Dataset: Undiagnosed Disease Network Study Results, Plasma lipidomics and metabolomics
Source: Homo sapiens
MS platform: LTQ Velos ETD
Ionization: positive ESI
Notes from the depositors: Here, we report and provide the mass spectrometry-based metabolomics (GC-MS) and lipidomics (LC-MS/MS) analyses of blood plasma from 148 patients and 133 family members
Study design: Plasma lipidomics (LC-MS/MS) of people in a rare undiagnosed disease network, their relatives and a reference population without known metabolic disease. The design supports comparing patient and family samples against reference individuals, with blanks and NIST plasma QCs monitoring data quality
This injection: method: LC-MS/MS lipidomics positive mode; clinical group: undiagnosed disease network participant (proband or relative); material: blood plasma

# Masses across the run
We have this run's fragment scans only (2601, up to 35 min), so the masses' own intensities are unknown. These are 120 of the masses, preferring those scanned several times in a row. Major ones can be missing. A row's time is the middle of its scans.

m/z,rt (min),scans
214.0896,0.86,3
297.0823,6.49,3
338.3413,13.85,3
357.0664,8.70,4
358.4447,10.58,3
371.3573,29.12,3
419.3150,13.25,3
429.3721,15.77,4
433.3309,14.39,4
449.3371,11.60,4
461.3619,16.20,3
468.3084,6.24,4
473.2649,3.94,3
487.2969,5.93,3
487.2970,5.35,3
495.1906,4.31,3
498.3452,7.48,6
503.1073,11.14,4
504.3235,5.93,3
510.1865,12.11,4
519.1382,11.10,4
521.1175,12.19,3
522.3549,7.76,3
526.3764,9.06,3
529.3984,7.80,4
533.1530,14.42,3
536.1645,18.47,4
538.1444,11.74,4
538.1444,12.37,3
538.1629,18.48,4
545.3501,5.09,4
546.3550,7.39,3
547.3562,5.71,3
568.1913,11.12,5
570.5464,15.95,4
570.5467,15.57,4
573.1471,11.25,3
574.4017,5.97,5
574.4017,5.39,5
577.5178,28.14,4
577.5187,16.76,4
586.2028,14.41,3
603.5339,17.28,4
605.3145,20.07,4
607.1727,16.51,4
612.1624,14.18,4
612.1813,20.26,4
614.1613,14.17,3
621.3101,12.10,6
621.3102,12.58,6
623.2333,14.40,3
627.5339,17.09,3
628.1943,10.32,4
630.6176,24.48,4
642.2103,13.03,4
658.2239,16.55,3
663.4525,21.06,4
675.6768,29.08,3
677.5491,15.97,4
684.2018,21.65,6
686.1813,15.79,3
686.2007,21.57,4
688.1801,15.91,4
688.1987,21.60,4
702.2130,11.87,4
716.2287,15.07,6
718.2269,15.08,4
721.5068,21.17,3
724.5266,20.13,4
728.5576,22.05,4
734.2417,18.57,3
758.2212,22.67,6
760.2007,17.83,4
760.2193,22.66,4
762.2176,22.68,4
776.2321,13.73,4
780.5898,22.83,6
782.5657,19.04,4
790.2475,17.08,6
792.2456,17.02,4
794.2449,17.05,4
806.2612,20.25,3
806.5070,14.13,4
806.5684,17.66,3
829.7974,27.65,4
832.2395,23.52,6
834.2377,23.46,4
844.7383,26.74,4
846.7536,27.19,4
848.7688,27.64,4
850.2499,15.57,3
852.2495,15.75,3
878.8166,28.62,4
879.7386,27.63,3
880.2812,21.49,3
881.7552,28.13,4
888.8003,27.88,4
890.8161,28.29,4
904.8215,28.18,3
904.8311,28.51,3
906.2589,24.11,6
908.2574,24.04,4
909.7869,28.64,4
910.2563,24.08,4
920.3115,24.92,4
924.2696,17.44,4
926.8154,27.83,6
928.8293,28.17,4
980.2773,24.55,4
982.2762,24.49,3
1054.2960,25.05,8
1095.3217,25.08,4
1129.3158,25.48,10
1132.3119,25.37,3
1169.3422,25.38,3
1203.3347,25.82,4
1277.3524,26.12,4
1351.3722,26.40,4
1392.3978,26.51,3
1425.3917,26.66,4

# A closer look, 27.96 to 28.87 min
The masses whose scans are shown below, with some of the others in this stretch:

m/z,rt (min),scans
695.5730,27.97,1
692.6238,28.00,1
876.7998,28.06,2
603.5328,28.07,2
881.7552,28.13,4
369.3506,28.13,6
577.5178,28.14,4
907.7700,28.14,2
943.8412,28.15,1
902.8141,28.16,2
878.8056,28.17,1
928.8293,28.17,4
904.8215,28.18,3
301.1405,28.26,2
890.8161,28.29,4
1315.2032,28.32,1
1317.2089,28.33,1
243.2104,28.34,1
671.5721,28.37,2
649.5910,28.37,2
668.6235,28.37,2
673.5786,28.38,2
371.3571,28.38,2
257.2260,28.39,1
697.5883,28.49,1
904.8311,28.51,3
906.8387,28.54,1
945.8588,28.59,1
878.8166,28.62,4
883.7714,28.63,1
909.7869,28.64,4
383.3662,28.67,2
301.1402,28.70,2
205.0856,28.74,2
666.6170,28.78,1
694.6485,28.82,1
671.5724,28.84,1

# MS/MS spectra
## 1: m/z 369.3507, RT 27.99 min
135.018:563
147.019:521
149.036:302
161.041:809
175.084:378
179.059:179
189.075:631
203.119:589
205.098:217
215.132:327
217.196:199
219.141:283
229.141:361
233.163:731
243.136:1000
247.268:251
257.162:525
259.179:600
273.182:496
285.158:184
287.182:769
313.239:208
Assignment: Ion formula C27H45+; adduct and structure open. This scan alone may not settle the call. Much of the strong signal is not assigned to this ion.

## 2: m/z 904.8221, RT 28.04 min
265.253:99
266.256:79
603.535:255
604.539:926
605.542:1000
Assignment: Ion formula C57H108NO6+; adduct and structure open. The selected precursor is its M+2 isotope peak.

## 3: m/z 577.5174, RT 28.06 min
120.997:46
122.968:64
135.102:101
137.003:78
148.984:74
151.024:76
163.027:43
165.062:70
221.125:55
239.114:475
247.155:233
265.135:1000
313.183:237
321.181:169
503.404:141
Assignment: Ion formula C37H69O4+; adduct and structure open. This scan alone may not settle the call. Much of the strong signal is not assigned to this ion.

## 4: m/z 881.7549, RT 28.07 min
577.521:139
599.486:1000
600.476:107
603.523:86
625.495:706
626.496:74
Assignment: Ion formula probably C55H102NaO6+. This scan alone may not settle the call. Much of the strong signal is not assigned to this ion.

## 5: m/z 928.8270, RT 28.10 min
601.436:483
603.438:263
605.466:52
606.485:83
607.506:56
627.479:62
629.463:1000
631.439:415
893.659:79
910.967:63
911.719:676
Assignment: Ion formula C59H110NO6+; adduct and structure open. This scan alone may not settle the call. Much of the strong signal is not assigned to this ion.

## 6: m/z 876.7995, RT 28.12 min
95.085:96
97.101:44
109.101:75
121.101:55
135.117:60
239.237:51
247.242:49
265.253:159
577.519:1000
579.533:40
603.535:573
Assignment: Lipid: TG 52:2 (C55H102O6, [M+NH4]+). Only the total of carbons and double bonds is known.
Peak assignments:
  m/z 95.085 C7H11+
  m/z 97.101 C7H13+
  m/z 109.101 C8H13+
  m/z 121.101 C9H13+
  m/z 135.117 C10H15+
  m/z 239.237 C16H31O+
  m/z 247.242 C18H31+
  m/z 265.253 C18H33O+
  m/z 577.519 C37H69O4+
  m/z 579.533 C37H71O4+
  m/z 603.535 C39H71O4+

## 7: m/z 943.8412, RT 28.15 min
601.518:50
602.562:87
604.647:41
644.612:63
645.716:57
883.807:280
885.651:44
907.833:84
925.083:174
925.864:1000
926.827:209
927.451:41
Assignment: Ion formula probably C59H111N2O6+. Another ion of the same compound would help confirm this.

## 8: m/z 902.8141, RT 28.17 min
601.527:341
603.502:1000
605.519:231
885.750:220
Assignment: Ion formula probably C57H108NO6+. This scan alone may not settle the call.

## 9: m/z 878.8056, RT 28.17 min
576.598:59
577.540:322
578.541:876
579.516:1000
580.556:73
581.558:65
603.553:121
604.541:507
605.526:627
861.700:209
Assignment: Ion formula C55H106NO6+; adduct and structure open. The selected precursor is its M+2 isotope peak.

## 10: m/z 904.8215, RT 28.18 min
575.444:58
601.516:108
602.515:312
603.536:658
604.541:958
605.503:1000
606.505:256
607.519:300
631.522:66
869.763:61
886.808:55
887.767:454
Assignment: Ion formula probably C57H108NO6+. The selected precursor is its M+2 isotope peak. Confidence 0.80.

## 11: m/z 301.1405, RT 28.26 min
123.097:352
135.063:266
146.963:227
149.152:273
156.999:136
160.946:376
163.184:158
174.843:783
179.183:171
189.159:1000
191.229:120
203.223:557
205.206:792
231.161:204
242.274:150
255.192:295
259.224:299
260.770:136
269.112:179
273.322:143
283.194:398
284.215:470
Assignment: Ion formula probably C16H22NaO4+. This scan alone may not settle the call. Much of the strong signal is not assigned to this ion.

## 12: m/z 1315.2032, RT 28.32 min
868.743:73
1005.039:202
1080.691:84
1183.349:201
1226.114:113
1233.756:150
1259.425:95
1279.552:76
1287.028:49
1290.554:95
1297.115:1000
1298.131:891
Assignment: Ion formula C90H156NO4+; adduct and structure open. Another ion of the same compound would help confirm this. Much of the strong signal is not assigned to this ion.

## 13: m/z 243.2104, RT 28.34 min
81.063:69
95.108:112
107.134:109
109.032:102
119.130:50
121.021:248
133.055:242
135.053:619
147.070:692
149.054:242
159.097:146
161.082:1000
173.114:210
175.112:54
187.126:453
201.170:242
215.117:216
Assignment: Ion formula C18H27+; adduct and structure open. This scan alone may not settle the call. Much of the strong signal is not assigned to this ion.

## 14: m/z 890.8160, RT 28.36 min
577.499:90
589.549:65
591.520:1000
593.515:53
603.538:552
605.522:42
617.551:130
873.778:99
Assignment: Ion formula C56H108NO6+; adduct and structure open. Confidence 0.99.
Peak assignments:
  m/z 591.520 C37H69NO4+•
  m/z 593.515 C37H69O5+
  m/z 617.551 C40H73O4+

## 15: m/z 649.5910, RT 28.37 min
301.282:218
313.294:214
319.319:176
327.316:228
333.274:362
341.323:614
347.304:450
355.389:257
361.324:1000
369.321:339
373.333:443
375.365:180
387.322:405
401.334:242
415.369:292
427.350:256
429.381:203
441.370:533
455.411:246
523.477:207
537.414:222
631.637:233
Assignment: Ion formula probably C45H77O2+. This scan alone may not settle the call. Much of the strong signal is not assigned to this ion.

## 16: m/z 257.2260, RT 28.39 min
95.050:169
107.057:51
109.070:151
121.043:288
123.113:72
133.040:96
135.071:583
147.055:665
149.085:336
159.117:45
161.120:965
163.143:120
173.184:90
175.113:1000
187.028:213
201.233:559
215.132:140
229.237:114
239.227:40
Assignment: Ion formula C19H29+; adduct and structure open. This scan alone may not settle the call. Much of the strong signal is not assigned to this ion.

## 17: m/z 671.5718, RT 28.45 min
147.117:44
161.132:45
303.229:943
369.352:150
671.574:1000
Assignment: Tentative: CE 18:2 (C45H76O2, [M+Na]+).
Peak assignments:
  m/z 161.132 C12H17+
  m/z 303.229 C18H32NaO2+
  m/z 369.352 C27H45+
  m/z 671.574 C45H76NaO2+ precursor

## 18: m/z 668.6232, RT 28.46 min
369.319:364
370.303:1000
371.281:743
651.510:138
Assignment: Ion formula probably C45H80NO2+. The selected precursor is its M+2 isotope peak.

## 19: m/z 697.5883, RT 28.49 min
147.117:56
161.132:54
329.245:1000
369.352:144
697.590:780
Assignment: Likely formula C47H78O2 ([M+Na]+, ion C47H78NaO2+). Confidence 0.95.
Peak assignments:
  m/z 147.117 C11H15+
  m/z 161.132 C12H17+
  m/z 329.245 C20H34NaO2+
  m/z 369.352 C27H45+
  m/z 697.590 C47H78NaO2+ precursor

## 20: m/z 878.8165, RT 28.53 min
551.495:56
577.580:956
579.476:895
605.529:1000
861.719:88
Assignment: Ion formula probably C55H108NO6+. Much of the strong signal is not assigned to this ion.

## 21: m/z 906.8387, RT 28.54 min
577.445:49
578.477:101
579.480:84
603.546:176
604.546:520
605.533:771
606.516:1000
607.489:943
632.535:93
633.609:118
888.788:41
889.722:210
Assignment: Ion formula C57H110NO6+; adduct and structure open. The selected precursor is its M+2 isotope peak.

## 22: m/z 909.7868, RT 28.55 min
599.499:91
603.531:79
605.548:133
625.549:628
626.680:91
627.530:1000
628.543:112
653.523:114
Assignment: Ion formula probably C57H106NaO6+.
Peak assignments:
  m/z 599.499 C37H68NaO4+
  m/z 603.531 C37H72NaO4+
  m/z 627.530 C39H72NaO4+

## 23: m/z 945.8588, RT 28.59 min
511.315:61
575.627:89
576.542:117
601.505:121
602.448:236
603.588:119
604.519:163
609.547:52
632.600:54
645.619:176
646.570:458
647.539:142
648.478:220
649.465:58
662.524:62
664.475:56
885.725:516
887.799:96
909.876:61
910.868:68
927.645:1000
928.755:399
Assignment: Ion formula probably C59H113N2O6+. Another ion of the same compound would help confirm this. Much of the strong signal is not assigned to this ion.

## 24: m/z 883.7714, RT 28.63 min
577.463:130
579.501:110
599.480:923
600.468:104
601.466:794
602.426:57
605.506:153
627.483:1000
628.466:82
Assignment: Ion formula probably C55H104NaO6+. This scan alone may not settle the call. Much of the strong signal is not assigned to this ion.

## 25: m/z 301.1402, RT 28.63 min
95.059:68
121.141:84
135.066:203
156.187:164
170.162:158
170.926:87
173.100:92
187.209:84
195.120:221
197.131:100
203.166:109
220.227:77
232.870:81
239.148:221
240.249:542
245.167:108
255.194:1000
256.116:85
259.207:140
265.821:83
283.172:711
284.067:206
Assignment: Ion formula probably C16H22NaO4+. This scan alone may not settle the call. Much of the strong signal is not assigned to this ion.

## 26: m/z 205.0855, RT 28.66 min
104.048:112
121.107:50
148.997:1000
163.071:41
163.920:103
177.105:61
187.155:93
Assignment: Ion formula C12H13O3+; adduct and structure open. This scan alone may not settle the call. Much of the strong signal is not assigned to this ion.

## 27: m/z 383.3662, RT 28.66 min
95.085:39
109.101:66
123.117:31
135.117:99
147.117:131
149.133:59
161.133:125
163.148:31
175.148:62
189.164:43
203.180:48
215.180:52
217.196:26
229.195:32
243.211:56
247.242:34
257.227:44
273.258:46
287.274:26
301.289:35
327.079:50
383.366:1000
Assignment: Ion formula probably C28H47+. This scan alone may not settle the call. Confidence 0.88.
Peak assignments:
  m/z 95.085 C7H11+
  m/z 109.101 C8H13+
  m/z 123.117 C9H15+
  m/z 135.117 C10H15+
  m/z 147.117 C11H15+
  m/z 149.133 C11H17+
  m/z 161.133 C12H17+
  m/z 163.148 C12H19+
  m/z 175.148 C13H19+
  m/z 189.164 C14H21+
  m/z 203.180 C15H23+
  m/z 215.180 C16H23+
  m/z 217.196 C16H25+
  m/z 229.195 C17H25+
  m/z 243.211 C18H27+
  m/z 247.242 C18H31+
  m/z 257.227 C19H29+
  m/z 273.258 C20H33+
  m/z 287.274 C21H35+ (loss of C7H12)
  m/z 301.289 C22H37+ (loss of C6H10)
  m/z 383.366 C28H47+ precursor

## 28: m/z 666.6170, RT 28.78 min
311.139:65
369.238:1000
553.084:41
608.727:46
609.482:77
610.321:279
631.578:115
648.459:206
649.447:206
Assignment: Ion formula probably C45H80NO2+. This scan alone may not settle the call. Much of the strong signal is not assigned to this ion.

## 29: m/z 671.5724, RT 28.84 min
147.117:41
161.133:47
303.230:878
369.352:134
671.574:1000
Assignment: A weak lead: CE 18:2, C45H76O2, [M+Na]+. Confidence 0.58.
Peak assignments:
  m/z 147.117 C11H15+
  m/z 161.133 C12H17+
  m/z 303.230 C18H32NaO2+
  m/z 369.352 C27H45+
  m/z 671.574 C45H76NaO2+ precursor

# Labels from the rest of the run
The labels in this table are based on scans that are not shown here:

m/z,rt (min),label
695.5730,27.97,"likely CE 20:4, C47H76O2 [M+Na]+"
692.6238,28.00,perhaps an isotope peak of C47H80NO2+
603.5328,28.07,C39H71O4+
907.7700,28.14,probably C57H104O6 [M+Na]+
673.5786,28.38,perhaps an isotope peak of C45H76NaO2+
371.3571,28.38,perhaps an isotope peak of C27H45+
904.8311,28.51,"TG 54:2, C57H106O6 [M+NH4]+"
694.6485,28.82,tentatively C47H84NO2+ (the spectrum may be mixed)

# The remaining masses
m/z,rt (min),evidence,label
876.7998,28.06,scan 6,"TG 52:2, C55H102O6 [M+NH4]+"
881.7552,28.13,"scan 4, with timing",probably [M+Na]+ of the molecule that gives 876.7998 (TG 52:2)
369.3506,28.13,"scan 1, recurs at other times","probably C27H45+ (the spectrum may be mixed) (perhaps background, or a peak's tail)"
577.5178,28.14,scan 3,probably C37H69O4+ (the spectrum may be mixed)
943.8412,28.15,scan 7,tentatively C59H111N2O6+
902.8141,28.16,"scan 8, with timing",probably [M+NH4]+ of the molecule that gives 907.7700 (C57H104O6)
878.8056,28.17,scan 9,perhaps an isotope peak of C55H106NO6+
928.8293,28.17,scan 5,probably C59H110NO6+ (the spectrum may be mixed)
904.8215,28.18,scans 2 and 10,perhaps an isotope peak of C57H108NO6+
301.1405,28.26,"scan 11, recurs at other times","tentatively C16H22NaO4+ (the spectrum may be mixed) (perhaps background, or a peak's tail)"
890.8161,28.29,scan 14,C56H108NO6+
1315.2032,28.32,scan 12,probably C90H156NO4+ (the spectrum may be mixed)
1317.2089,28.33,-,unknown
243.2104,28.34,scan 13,probably C18H27+ (the spectrum may be mixed)
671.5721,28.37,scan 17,"tentatively CE 18:2 or an isomer, C45H76O2 [M+Na]+"
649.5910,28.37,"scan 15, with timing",probably [M+H]+ of the molecule that gives 671.5721 (tentatively CE 18:2 or an isomer)
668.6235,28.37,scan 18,perhaps an isotope peak of C45H80NO2+
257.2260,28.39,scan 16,probably C19H29+ (the spectrum may be mixed)
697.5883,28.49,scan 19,probably C47H78O2 [M+Na]+
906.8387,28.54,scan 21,perhaps an isotope peak of C57H110NO6+
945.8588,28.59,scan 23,tentatively C59H113N2O6+ (the spectrum may be mixed)
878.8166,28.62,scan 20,tentatively C55H108NO6+ (the spectrum may be mixed)
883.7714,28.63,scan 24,tentatively C55H104NaO6+ (the spectrum may be mixed)
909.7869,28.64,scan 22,tentatively C57H106NaO6+
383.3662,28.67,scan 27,tentatively C28H47+
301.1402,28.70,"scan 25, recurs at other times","tentatively C16H22NaO4+ (the spectrum may be mixed) (perhaps background, or a peak's tail)"
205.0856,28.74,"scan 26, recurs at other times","probably C12H13O3+ (the spectrum may be mixed) (perhaps background, or a peak's tail)"
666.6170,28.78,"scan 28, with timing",probably [M+NH4]+ of the molecule that gives 671.5724 (tentatively CE 18:2)
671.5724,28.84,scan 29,"tentatively CE 18:2, C45H76O2 [M+Na]+"

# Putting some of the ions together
- At 28.06 min, 2 masses probably come from one molecule, TG 52:2 (C55H102O6): 876.7998 [M+NH4]+ and 881.7552 [M+Na]+.
- At 28.14 min, 2 masses probably come from one molecule, C57H104O6: 907.7700 [M+Na]+ and 902.8141 [M+NH4]+.
- At 28.37 min, 2 masses probably come from one molecule, tentatively CE 18:2 or an isomer (C45H76O2): 671.5721 [M+Na]+ and 649.5910 [M+H]+.
- At 28.84 min, 2 masses probably come from one molecule, tentatively CE 18:2 (C45H76O2): 671.5724 [M+Na]+ and 666.6170 [M+NH4]+.